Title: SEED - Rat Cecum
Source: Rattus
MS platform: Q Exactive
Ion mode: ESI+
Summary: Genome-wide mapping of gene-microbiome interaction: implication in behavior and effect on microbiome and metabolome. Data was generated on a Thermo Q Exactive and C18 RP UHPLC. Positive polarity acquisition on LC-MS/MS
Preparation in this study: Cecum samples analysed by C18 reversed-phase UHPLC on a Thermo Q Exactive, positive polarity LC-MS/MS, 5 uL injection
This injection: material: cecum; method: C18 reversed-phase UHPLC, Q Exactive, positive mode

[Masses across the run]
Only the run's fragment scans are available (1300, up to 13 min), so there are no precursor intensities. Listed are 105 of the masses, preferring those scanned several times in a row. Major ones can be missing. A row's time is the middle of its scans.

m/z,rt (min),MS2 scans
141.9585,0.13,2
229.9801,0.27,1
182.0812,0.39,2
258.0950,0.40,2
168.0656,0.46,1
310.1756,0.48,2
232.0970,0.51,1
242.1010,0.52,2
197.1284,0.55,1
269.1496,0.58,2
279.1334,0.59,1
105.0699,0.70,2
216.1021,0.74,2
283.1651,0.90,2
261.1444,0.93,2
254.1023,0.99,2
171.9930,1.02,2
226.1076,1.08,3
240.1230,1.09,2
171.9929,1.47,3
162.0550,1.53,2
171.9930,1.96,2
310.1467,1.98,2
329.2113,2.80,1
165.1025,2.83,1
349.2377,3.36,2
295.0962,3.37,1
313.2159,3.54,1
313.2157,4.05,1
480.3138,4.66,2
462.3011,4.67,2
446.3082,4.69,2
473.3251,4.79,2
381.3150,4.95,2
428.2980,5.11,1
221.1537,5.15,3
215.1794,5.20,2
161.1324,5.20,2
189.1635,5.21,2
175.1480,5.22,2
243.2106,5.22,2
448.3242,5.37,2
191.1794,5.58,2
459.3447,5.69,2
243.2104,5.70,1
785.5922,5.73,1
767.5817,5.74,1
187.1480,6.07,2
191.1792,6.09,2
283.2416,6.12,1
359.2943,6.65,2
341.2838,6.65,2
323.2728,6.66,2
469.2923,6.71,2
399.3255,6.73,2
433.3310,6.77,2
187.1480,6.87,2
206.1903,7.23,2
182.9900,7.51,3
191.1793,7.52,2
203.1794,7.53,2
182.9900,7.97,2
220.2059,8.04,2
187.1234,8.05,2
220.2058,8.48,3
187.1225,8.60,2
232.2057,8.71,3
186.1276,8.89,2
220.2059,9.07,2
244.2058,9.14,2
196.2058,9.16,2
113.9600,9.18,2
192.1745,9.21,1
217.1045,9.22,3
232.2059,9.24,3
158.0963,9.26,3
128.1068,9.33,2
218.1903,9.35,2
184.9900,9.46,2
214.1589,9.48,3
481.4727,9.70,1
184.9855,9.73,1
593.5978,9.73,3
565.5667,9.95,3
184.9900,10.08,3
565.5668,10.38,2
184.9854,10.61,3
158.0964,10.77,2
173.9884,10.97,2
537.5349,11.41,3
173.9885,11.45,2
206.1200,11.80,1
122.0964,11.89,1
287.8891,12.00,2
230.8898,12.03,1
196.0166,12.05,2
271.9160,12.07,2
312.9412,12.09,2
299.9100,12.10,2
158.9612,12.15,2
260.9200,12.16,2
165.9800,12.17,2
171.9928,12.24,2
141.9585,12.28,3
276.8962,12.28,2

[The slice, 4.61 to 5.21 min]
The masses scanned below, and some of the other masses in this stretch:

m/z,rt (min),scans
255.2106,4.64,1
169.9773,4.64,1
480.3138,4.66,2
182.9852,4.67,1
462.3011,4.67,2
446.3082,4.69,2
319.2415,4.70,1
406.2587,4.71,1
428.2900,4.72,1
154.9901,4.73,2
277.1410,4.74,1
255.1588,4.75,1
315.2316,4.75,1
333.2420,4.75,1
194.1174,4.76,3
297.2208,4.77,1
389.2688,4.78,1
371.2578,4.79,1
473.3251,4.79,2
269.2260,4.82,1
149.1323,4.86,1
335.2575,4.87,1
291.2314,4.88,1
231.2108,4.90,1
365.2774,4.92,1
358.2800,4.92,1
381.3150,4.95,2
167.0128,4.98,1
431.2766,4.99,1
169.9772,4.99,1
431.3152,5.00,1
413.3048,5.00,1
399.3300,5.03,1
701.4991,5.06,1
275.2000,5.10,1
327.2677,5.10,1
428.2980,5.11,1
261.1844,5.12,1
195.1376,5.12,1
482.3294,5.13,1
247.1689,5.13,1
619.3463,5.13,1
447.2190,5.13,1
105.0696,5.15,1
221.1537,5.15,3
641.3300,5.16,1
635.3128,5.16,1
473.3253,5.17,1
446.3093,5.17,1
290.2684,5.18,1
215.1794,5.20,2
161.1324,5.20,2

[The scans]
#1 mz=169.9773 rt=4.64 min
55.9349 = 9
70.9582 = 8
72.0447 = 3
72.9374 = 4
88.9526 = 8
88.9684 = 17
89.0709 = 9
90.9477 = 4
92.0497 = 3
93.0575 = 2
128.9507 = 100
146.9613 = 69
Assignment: Likely inorganic or metal-containing ion. Confidence 0.80.

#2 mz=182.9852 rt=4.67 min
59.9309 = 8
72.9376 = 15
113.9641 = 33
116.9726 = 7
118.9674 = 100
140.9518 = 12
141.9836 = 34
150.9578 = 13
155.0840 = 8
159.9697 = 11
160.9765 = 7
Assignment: Likely inorganic or metal-containing ion. Confidence 0.80.

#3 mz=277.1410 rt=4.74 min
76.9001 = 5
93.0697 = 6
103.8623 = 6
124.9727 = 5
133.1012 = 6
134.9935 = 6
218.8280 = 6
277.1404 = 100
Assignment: Ion formula probably C14H22NaO4+. This scan alone may not settle the call.

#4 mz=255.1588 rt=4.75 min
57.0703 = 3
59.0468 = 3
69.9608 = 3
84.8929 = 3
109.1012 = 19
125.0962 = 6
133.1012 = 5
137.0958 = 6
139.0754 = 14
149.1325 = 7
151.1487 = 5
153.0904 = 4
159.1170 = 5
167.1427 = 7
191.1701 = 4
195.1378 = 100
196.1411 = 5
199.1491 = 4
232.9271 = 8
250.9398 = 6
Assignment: C14H23O4+; most likely C14H22O4 as [M+H]+. No structure assigned. Confidence 0.88.
Peak formulas, by exact mass: 109.1012 C8H13+ loss of C6H10O4; 125.0962 C8H13O+ loss of C6H10O3; 133.1012 C10H13+ loss of C4H10O4; 137.0958 C9H13O+ loss of C5H10O3; 139.0754 C8H11O2+ loss of C6H12O2; 149.1325 C11H17+ loss of C3H6O4; 151.1487 C11H19+ loss of C3H4O4; 159.1170 C12H15+; 167.1427 C11H19O+ loss of C3H4O3; 195.1378 C12H19O2+ loss of C2H4O2

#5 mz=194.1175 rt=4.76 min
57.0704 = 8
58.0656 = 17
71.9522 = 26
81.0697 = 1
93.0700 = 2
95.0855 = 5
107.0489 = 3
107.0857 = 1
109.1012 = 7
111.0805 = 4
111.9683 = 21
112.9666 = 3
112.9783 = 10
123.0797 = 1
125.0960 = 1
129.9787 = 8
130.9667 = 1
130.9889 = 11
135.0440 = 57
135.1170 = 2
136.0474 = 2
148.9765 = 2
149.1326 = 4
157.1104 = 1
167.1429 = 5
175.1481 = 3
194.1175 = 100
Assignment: C11H16NO2+; most likely C11H16NO2 as [M]+. No structure assigned. Confidence 0.79.
Peak formulas, by exact mass: 57.0704 C4H9+ loss of C7H7NO2; 58.0656 C3H8N+ loss of C8H8O2; 95.0855 C7H11+ loss of C4H5NO2; 107.0489 C7H7O+ loss of C4H9NO; 109.1012 C8H13+ loss of C3H3NO2; 111.0805 C7H11O+ loss of C4H5NO; 135.0440 C8H7O2+ loss of C3H9N; 194.1175 precursor
Possible structures for C11H16NO2 [M]+ (probability): 0.48 (4-carboxyphenyl)methyl-trimethylazanium, C[N+](C)(C)Cc1ccc(C(=O)O)cc1; 0.03 (3-carboxyphenyl)methyl-trimethylazanium, C[N+](C)(C)Cc1cccc(C(=O)O)c1; 0.49 something else

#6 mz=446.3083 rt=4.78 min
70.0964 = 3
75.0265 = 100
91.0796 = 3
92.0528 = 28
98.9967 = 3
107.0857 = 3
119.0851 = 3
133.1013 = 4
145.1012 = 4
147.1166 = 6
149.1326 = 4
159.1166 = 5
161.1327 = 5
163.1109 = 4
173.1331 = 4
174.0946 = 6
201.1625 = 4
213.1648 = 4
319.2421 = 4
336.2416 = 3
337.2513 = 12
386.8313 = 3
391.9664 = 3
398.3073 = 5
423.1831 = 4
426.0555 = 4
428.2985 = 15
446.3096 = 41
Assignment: Ion formula probably C27H44NO2S+. Confidence 0.72.
Peak formulas, by exact mass: 75.0265 C3H7S+; 92.0528 C3H10NS+; 147.1166 C11H15+; 149.1326 C11H17+; 159.1166 C12H15+; 161.1327 C12H17+; 173.1331 C13H17+; 174.0946 C8H16NOS+; 319.2421 C24H31+; 337.2513 C24H33O+; 428.2985 C27H42NOS+ loss of H2O; 446.3096 precursor
Possible structures (probability): 0.17 CSCCNC(=O)CCC(C)C1CCC2C3C(O)C(O)C4CC(O)CCC4(C)C3CCC12C as [M+H-2H2O]+; 0.06 CSCCNC(=O)CCC(C)C1CCC2C3C(O)CC4CC(=O)CCC4(C)C3CCC12C as [M+H-H2O]+ (in silico); 0.77 something else

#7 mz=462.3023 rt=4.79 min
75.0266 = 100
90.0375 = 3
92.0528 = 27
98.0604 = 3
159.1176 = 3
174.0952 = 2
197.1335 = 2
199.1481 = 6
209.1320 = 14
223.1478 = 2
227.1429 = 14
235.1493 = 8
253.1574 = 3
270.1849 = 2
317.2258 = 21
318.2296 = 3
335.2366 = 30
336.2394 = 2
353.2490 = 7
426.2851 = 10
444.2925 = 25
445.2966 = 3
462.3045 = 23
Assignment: Tentatively CSCCNC(=O)CCC(C)C1CCC2C3C(=O)CC4CC(O)CCC4(C)C3CC(O)C12C (C27H45NO4S, [M+H-H2O]+). Confidence 0.58.
Peak formulas, by exact mass: 75.0266 C3H7S+; 92.0528 C3H10NS+; 199.1481 C15H19+; 209.1320 C16H17+; 227.1429 C16H19O+; 317.2258 C24H29+; 335.2366 C24H31O+; 353.2490 C24H33O2+; 444.2925 C27H42NO2S+ loss of H2O; 462.3045 precursor
Possible structures for C27H45NO4S [M+H-H2O]+ (probability): 0.58 CSCCNC(=O)CCC(C)C1CCC2C3C(=O)CC4CC(O)CCC4(C)C3CC(O)C12C; 0.42 something else

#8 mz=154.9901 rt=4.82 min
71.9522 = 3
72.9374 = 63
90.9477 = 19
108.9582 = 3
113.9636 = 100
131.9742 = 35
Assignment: Likely inorganic or metal-containing ion. Confidence 0.80.

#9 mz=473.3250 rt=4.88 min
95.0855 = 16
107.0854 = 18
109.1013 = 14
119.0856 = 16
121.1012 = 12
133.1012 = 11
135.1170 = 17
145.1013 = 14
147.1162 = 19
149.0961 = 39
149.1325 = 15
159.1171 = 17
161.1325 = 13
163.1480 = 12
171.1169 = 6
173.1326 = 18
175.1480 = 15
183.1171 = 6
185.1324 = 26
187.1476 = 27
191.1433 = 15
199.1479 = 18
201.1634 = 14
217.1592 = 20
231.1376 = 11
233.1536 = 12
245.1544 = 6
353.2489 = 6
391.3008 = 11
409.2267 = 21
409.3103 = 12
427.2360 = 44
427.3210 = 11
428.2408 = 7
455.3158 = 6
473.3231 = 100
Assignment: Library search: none. No formula scored well. Neutral losses: H2O to 455.3158, CH2O2 to 427.3210, CH2O2 + H2O to 409.3103. Small ions: 173.1326 C13H17+, 171.1169 C13H15+, 163.1480 C12H19+, 161.1325 C12H17+, 159.1171 C12H15+, 149.1325 C11H17+, 149.0961 C10H13O+, 147.1162 C11H15+, 145.1013 C11H13+, 135.1170 C10H15+, 133.1012 C10H13+, 121.1012 C9H13+, 119.0856 C9H11+, 109.1013 C8H13+, 107.0854 C8H11+, 95.0855 C7H11+.

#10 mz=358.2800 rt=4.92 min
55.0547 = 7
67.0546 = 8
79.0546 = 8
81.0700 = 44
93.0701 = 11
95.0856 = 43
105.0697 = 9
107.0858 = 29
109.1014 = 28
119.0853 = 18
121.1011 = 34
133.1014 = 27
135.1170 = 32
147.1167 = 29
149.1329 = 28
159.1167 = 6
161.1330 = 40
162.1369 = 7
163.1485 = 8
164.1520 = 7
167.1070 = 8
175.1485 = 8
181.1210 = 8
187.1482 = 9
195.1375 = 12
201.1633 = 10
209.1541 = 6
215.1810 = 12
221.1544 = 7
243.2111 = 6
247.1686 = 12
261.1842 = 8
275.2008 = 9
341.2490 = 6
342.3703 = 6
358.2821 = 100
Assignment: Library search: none. No formula scored well. Small ions: 149.1329 C11H17+, 147.1167 C11H15+, 135.1170 C10H15+, 133.1014 C10H13+, 121.1011 C9H13+, 119.0853 C9H11+, 109.1014 C8H13+, 107.0858 C8H11+, 105.0697 C8H9+, 95.0856 C7H11+, 93.0701 C7H9+, 81.0700 C6H9+, 79.0546 C6H7+, 67.0546 C5H7+, 55.0547 C4H7+.

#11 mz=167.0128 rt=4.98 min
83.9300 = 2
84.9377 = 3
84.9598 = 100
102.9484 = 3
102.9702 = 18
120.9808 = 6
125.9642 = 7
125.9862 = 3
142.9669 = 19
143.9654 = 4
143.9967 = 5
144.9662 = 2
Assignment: Likely inorganic or metal-containing ion. Confidence 0.80.

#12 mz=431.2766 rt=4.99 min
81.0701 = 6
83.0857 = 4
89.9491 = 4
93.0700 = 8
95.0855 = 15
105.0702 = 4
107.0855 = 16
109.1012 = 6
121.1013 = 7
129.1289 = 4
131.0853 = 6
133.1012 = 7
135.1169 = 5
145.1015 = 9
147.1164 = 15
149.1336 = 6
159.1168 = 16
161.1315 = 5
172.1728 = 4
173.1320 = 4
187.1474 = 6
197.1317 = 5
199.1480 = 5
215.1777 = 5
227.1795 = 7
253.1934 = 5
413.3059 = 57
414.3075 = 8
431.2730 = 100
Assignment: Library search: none. No formula scored well. Small ions: 173.1320 C13H17+, 159.1168 C12H15+, 147.1164 C11H15+, 145.1015 C11H13+, 135.1169 C10H15+, 133.1012 C10H13+, 131.0853 C10H11+, 121.1013 C9H13+, 109.1012 C8H13+, 107.0855 C8H11+, 105.0702 C8H9+, 95.0855 C7H11+, 93.0700 C7H9+, 83.0857 C6H11+, 81.0701 C6H9+.

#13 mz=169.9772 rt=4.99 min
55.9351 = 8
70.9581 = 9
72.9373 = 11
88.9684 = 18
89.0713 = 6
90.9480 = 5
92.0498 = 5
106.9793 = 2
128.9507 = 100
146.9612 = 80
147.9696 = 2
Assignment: Likely inorganic or metal-containing ion. Confidence 0.80.

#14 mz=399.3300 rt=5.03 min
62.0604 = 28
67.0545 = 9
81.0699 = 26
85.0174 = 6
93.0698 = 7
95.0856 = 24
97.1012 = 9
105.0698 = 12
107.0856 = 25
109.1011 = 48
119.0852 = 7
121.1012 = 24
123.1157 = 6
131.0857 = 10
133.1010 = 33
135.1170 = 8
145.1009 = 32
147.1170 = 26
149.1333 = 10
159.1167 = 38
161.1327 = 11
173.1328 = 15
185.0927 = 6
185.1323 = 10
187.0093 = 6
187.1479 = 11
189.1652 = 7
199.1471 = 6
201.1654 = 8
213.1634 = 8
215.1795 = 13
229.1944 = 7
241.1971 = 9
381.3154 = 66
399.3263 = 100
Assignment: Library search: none. No formula scored well. Small ions: 173.1328 C13H17+, 161.1327 C12H17+, 159.1167 C12H15+, 147.1170 C11H15+, 145.1009 C11H13+, 135.1170 C10H15+, 133.1010 C10H13+, 131.0857 C10H11+, 121.1012 C9H13+, 119.0852 C9H11+, 109.1011 C8H13+, 107.0856 C8H11+, 105.0698 C8H9+, 97.1012 C7H13+, 95.0856 C7H11+, 93.0698 C7H9+, 81.0699 C6H9+, 67.0545 C5H7+, 62.0604 C2H8NO+.

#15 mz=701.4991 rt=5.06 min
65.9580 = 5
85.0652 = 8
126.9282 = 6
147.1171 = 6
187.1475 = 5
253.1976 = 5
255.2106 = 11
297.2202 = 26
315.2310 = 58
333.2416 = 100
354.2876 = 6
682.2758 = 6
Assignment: Ion formula probably C42H69O8+. Confidence 0.78. Likely class: Steroids and steroid derivatives.
Peak formulas, by exact mass: 85.0652 C5H9O+; 147.1171 C11H15+; 187.1475 C14H19+; 255.2106 C19H27+; 297.2202 C21H29O+; 315.2310 C21H31O2+; 333.2416 C21H33O3+

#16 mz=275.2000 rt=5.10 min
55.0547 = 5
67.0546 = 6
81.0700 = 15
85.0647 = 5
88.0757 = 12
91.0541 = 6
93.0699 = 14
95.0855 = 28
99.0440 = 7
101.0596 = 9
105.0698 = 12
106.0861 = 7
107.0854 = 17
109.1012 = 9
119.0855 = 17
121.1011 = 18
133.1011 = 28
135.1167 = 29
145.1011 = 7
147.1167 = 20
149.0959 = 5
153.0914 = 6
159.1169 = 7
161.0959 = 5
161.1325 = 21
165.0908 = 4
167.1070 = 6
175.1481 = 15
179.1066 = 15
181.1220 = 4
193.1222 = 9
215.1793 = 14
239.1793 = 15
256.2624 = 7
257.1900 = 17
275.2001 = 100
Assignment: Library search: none. No formula scored well. Neutral losses: H2O to 257.1900, 2 H2O to 239.1793, C2H4O2 to 215.1793. Small ions: 167.1070 C10H15O2+, 161.1325 C12H17+, 159.1169 C12H15+, 153.0914 C9H13O2+, 149.0959 C10H13O+, 147.1167 C11H15+, 145.1011 C11H13+, 135.1167 C10H15+, 133.1011 C10H13+, 121.1011 C9H13+, 119.0855 C9H11+, 109.1012 C8H13+, 107.0854 C8H11+, 105.0698 C8H9+, 101.0596 C5H9O2+, 99.0440 C5H7O2+, 95.0855 C7H11+, 93.0699 C7H9+, 91.0541 C7H7+, 85.0647 C5H9O+, 81.0700 C6H9+, 67.0546 C5H7+, 55.0547 C4H7+.

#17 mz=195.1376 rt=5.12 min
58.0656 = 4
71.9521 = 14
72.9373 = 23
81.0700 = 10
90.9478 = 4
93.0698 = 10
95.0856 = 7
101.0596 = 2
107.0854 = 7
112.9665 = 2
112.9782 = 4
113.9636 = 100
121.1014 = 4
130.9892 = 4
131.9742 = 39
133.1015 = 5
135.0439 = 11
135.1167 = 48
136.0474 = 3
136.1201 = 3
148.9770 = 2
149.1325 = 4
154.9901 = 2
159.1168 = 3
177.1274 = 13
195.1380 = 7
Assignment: C12H19O2+; most likely C12H18O2 as [M+H]+. No structure assigned. Some main peaks are unassigned, so the spectrum may be mixed.

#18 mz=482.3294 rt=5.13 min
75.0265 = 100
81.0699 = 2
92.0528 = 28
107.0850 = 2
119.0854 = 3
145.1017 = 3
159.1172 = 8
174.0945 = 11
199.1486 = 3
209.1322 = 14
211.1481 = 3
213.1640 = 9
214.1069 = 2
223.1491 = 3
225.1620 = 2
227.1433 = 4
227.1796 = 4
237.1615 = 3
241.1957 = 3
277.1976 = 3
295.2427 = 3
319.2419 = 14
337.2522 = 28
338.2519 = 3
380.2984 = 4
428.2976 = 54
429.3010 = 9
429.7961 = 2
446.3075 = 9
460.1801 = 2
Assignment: Tentatively CSCCNC(=O)CCC(C)C1CCC2C3C(O)CC4CC(O)CCC4(C)C3CC(O)C12C (C27H47NO4S, [M+H]+). Confidence 0.52. Likely class: Steroids and steroid derivatives.
Peak formulas, by exact mass: 75.0265 C3H7S+; 92.0528 C3H10NS+; 159.1172 C12H15+; 174.0945 C8H16NOS+; 209.1322 C16H17+; 213.1640 C16H21+; 227.1433 C16H19O+; 227.1796 C17H23+; 319.2419 C24H31+; 337.2522 C24H33O+; 428.2976 C27H42NOS+ loss of 3 H2O; 446.3075 C27H44NO2S+ loss of 2 H2O
Possible structures for C27H47NO4S [M+H]+ (probability): 0.52 CSCCNC(=O)CCC(C)C1CCC2C3C(O)CC4CC(O)CCC4(C)C3CC(O)C12C; 0.23 CSCCNC(=O)CCC(C)C1CCC2C3C(O)C(O)C4CC(O)CCC4(C)C3CCC12C; 0.25 something else

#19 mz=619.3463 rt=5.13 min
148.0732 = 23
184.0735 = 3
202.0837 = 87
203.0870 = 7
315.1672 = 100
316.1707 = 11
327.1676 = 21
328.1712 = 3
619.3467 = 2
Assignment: [M+Na]+ of C33H48N4O6, probably Stercobilinogen, CCC1C(=O)NC(Cc2[nH]c(Cc3[nH]c(CC4NC(=O)C(C)C4CC)c(C)c3CCC(=O)O)c(CCC(=O)O)c2C)C1C. Confidence 0.77.
Peak formulas, by exact mass: 148.0732 C7H11NNaO+; 202.0837 C10H13NNaO2+; 619.3467 precursor
Possible structures for C33H48N4O6 [M+Na]+ (probability): 0.77 Stercobilinogen, CCC1C(=O)NC(Cc2[nH]c(Cc3[nH]c(CC4NC(=O)C(C)C4CC)c(C)c3CCC(=O)O)c(CCC(=O)O)c2C)C1C; 0.23 something else

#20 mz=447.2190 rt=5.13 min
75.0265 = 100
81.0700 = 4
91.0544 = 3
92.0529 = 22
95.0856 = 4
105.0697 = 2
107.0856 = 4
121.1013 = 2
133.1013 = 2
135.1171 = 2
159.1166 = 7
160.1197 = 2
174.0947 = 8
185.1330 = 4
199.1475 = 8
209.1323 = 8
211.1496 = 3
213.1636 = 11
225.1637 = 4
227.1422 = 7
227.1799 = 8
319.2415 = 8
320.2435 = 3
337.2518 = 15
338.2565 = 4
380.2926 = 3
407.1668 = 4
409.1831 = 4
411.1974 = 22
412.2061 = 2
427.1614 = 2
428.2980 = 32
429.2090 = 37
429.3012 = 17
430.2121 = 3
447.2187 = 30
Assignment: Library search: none. No formula scored well. Neutral losses: H2O to 429.2090, 2 H2O to 411.1974. Small ions: 159.1166 C12H15+.

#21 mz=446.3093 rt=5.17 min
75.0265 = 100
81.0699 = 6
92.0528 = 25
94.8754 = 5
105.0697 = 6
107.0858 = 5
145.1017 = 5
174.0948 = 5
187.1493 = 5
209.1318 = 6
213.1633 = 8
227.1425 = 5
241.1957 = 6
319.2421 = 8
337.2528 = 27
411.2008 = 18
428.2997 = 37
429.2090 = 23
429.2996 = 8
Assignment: Elutes with scan 18, and together they fit one molecule, C27H47NO4S, as [M+H]+ there and [M+H-2H2O]+ here. Tentatively CSCCNC(=O)CCC(C)C1CCC2C3C(O)CC4CC(O)CCC4(C)C3CC(O)C12C (C27H47NO4S, [M+H-2H2O]+). Confidence 0.66.
Peak formulas, by exact mass: 75.0265 C3H7S+; 81.0699 C6H9+; 92.0528 C3H10NS+; 105.0697 C8H9+; 107.0858 C8H11+; 145.1017 C11H13+; 174.0948 C8H16NOS+; 209.1318 C16H17+; 213.1633 C16H21+; 227.1425 C16H19O+; 241.1957 C18H25+; 319.2421 C24H31+; 337.2528 C24H33O+; 428.2997 C27H42NOS+ loss of H2O
Possible structures for C27H47NO4S [M+H-2H2O]+ (probability): 0.66 CSCCNC(=O)CCC(C)C1CCC2C3C(O)CC4CC(O)CCC4(C)C3CC(O)C12C; 0.34 something else

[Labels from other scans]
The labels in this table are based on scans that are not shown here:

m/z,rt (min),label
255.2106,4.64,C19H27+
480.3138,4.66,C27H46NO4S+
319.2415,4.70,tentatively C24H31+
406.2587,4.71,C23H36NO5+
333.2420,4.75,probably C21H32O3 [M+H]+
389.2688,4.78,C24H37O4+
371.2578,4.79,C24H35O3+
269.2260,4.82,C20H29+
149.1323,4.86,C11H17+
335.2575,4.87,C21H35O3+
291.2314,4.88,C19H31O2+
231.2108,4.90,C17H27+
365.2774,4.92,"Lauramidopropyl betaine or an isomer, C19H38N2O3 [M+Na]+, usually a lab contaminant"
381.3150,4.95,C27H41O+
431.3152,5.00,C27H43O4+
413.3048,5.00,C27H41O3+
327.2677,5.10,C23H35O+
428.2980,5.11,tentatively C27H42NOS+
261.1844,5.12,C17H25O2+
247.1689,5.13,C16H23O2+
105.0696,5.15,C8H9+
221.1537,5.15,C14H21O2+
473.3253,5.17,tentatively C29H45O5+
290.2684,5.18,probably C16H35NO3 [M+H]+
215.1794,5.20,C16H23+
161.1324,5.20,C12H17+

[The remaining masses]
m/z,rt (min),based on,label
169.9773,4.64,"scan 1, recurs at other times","probably an inorganic or metal-containing ion (perhaps background, or a peak's tail)"
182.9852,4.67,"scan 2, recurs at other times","probably an inorganic or metal-containing ion (perhaps background, or a peak's tail)"
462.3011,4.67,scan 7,"tentatively CSCCNC(=O)CCC(C)C1CCC2C3C(=O)CC4CC(O)CCC4(C)C3CC(O)C12C, C27H45NO4S [M+H-H2O]+"
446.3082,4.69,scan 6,tentatively C27H44NO2S+
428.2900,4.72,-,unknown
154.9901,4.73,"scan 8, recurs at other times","probably an inorganic or metal-containing ion (perhaps background, or a peak's tail)"
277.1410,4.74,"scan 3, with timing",probably [M+Na]+ of the molecule that gives 255.1588 (C14H22O4)
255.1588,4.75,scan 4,probably C14H22O4 [M+H]+
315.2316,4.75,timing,probably [M+H-H2O]+ of the molecule that gives 333.2420 (C21H32O3)
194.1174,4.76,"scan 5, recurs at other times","probably C11H16NO2 [M]+ (perhaps background, or a peak's tail)"
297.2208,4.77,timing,probably [M+H-2H2O]+ of the molecule that gives 333.2420 (C21H32O3)
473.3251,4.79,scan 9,unknown
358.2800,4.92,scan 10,unknown
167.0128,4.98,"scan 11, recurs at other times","probably an inorganic or metal-containing ion (perhaps background, or a peak's tail)"
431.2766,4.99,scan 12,unknown
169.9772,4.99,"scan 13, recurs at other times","probably an inorganic or metal-containing ion (perhaps background, or a peak's tail)"
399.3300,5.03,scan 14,unknown
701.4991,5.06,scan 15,tentatively C42H69O8+
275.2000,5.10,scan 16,unknown
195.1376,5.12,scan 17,probably C12H18O2 [M+H]+ (the spectrum may be mixed)
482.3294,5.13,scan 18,"tentatively CSCCNC(=O)CCC(C)C1CCC2C3C(O)CC4CC(O)CCC4(C)C3CC(O)C12C, C27H47NO4S [M+H]+"
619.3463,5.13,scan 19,"likely Stercobilinogen, C33H48N4O6 [M+Na]+"
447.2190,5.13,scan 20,unknown
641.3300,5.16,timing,probably [M+2Na-H]+ of the molecule that gives 619.3463 (likely Stercobilinogen)
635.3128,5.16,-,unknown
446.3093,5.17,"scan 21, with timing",probably [M+H-2H2O]+ of the molecule that gives 482.3294 (C27H47NO4S)

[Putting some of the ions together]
- At 4.75 min, 2 masses probably come from one molecule, C14H22O4: 255.1588 [M+H]+ and 277.1410 [M+Na]+.
- At 4.75 min, 3 masses probably come from one molecule, C21H32O3: 333.2420 [M+H]+, 315.2316 [M+H-H2O]+ and 297.2208 [M+H-2H2O]+.
- At 5.13 min, 2 masses probably come from one molecule, tentatively CSCCNC(=O)CCC(C)C1CCC2C3C(O)CC4CC(O)CCC4(C)C3CC(O)C12C (C27H47NO4S): 482.3294 [M+H]+ and 446.3093 [M+H-2H2O]+.
- At 5.13 min, 2 masses probably come from one molecule, likely Stercobilinogen (C33H48N4O6): 619.3463 [M+Na]+ and 641.3300 [M+2Na-H]+.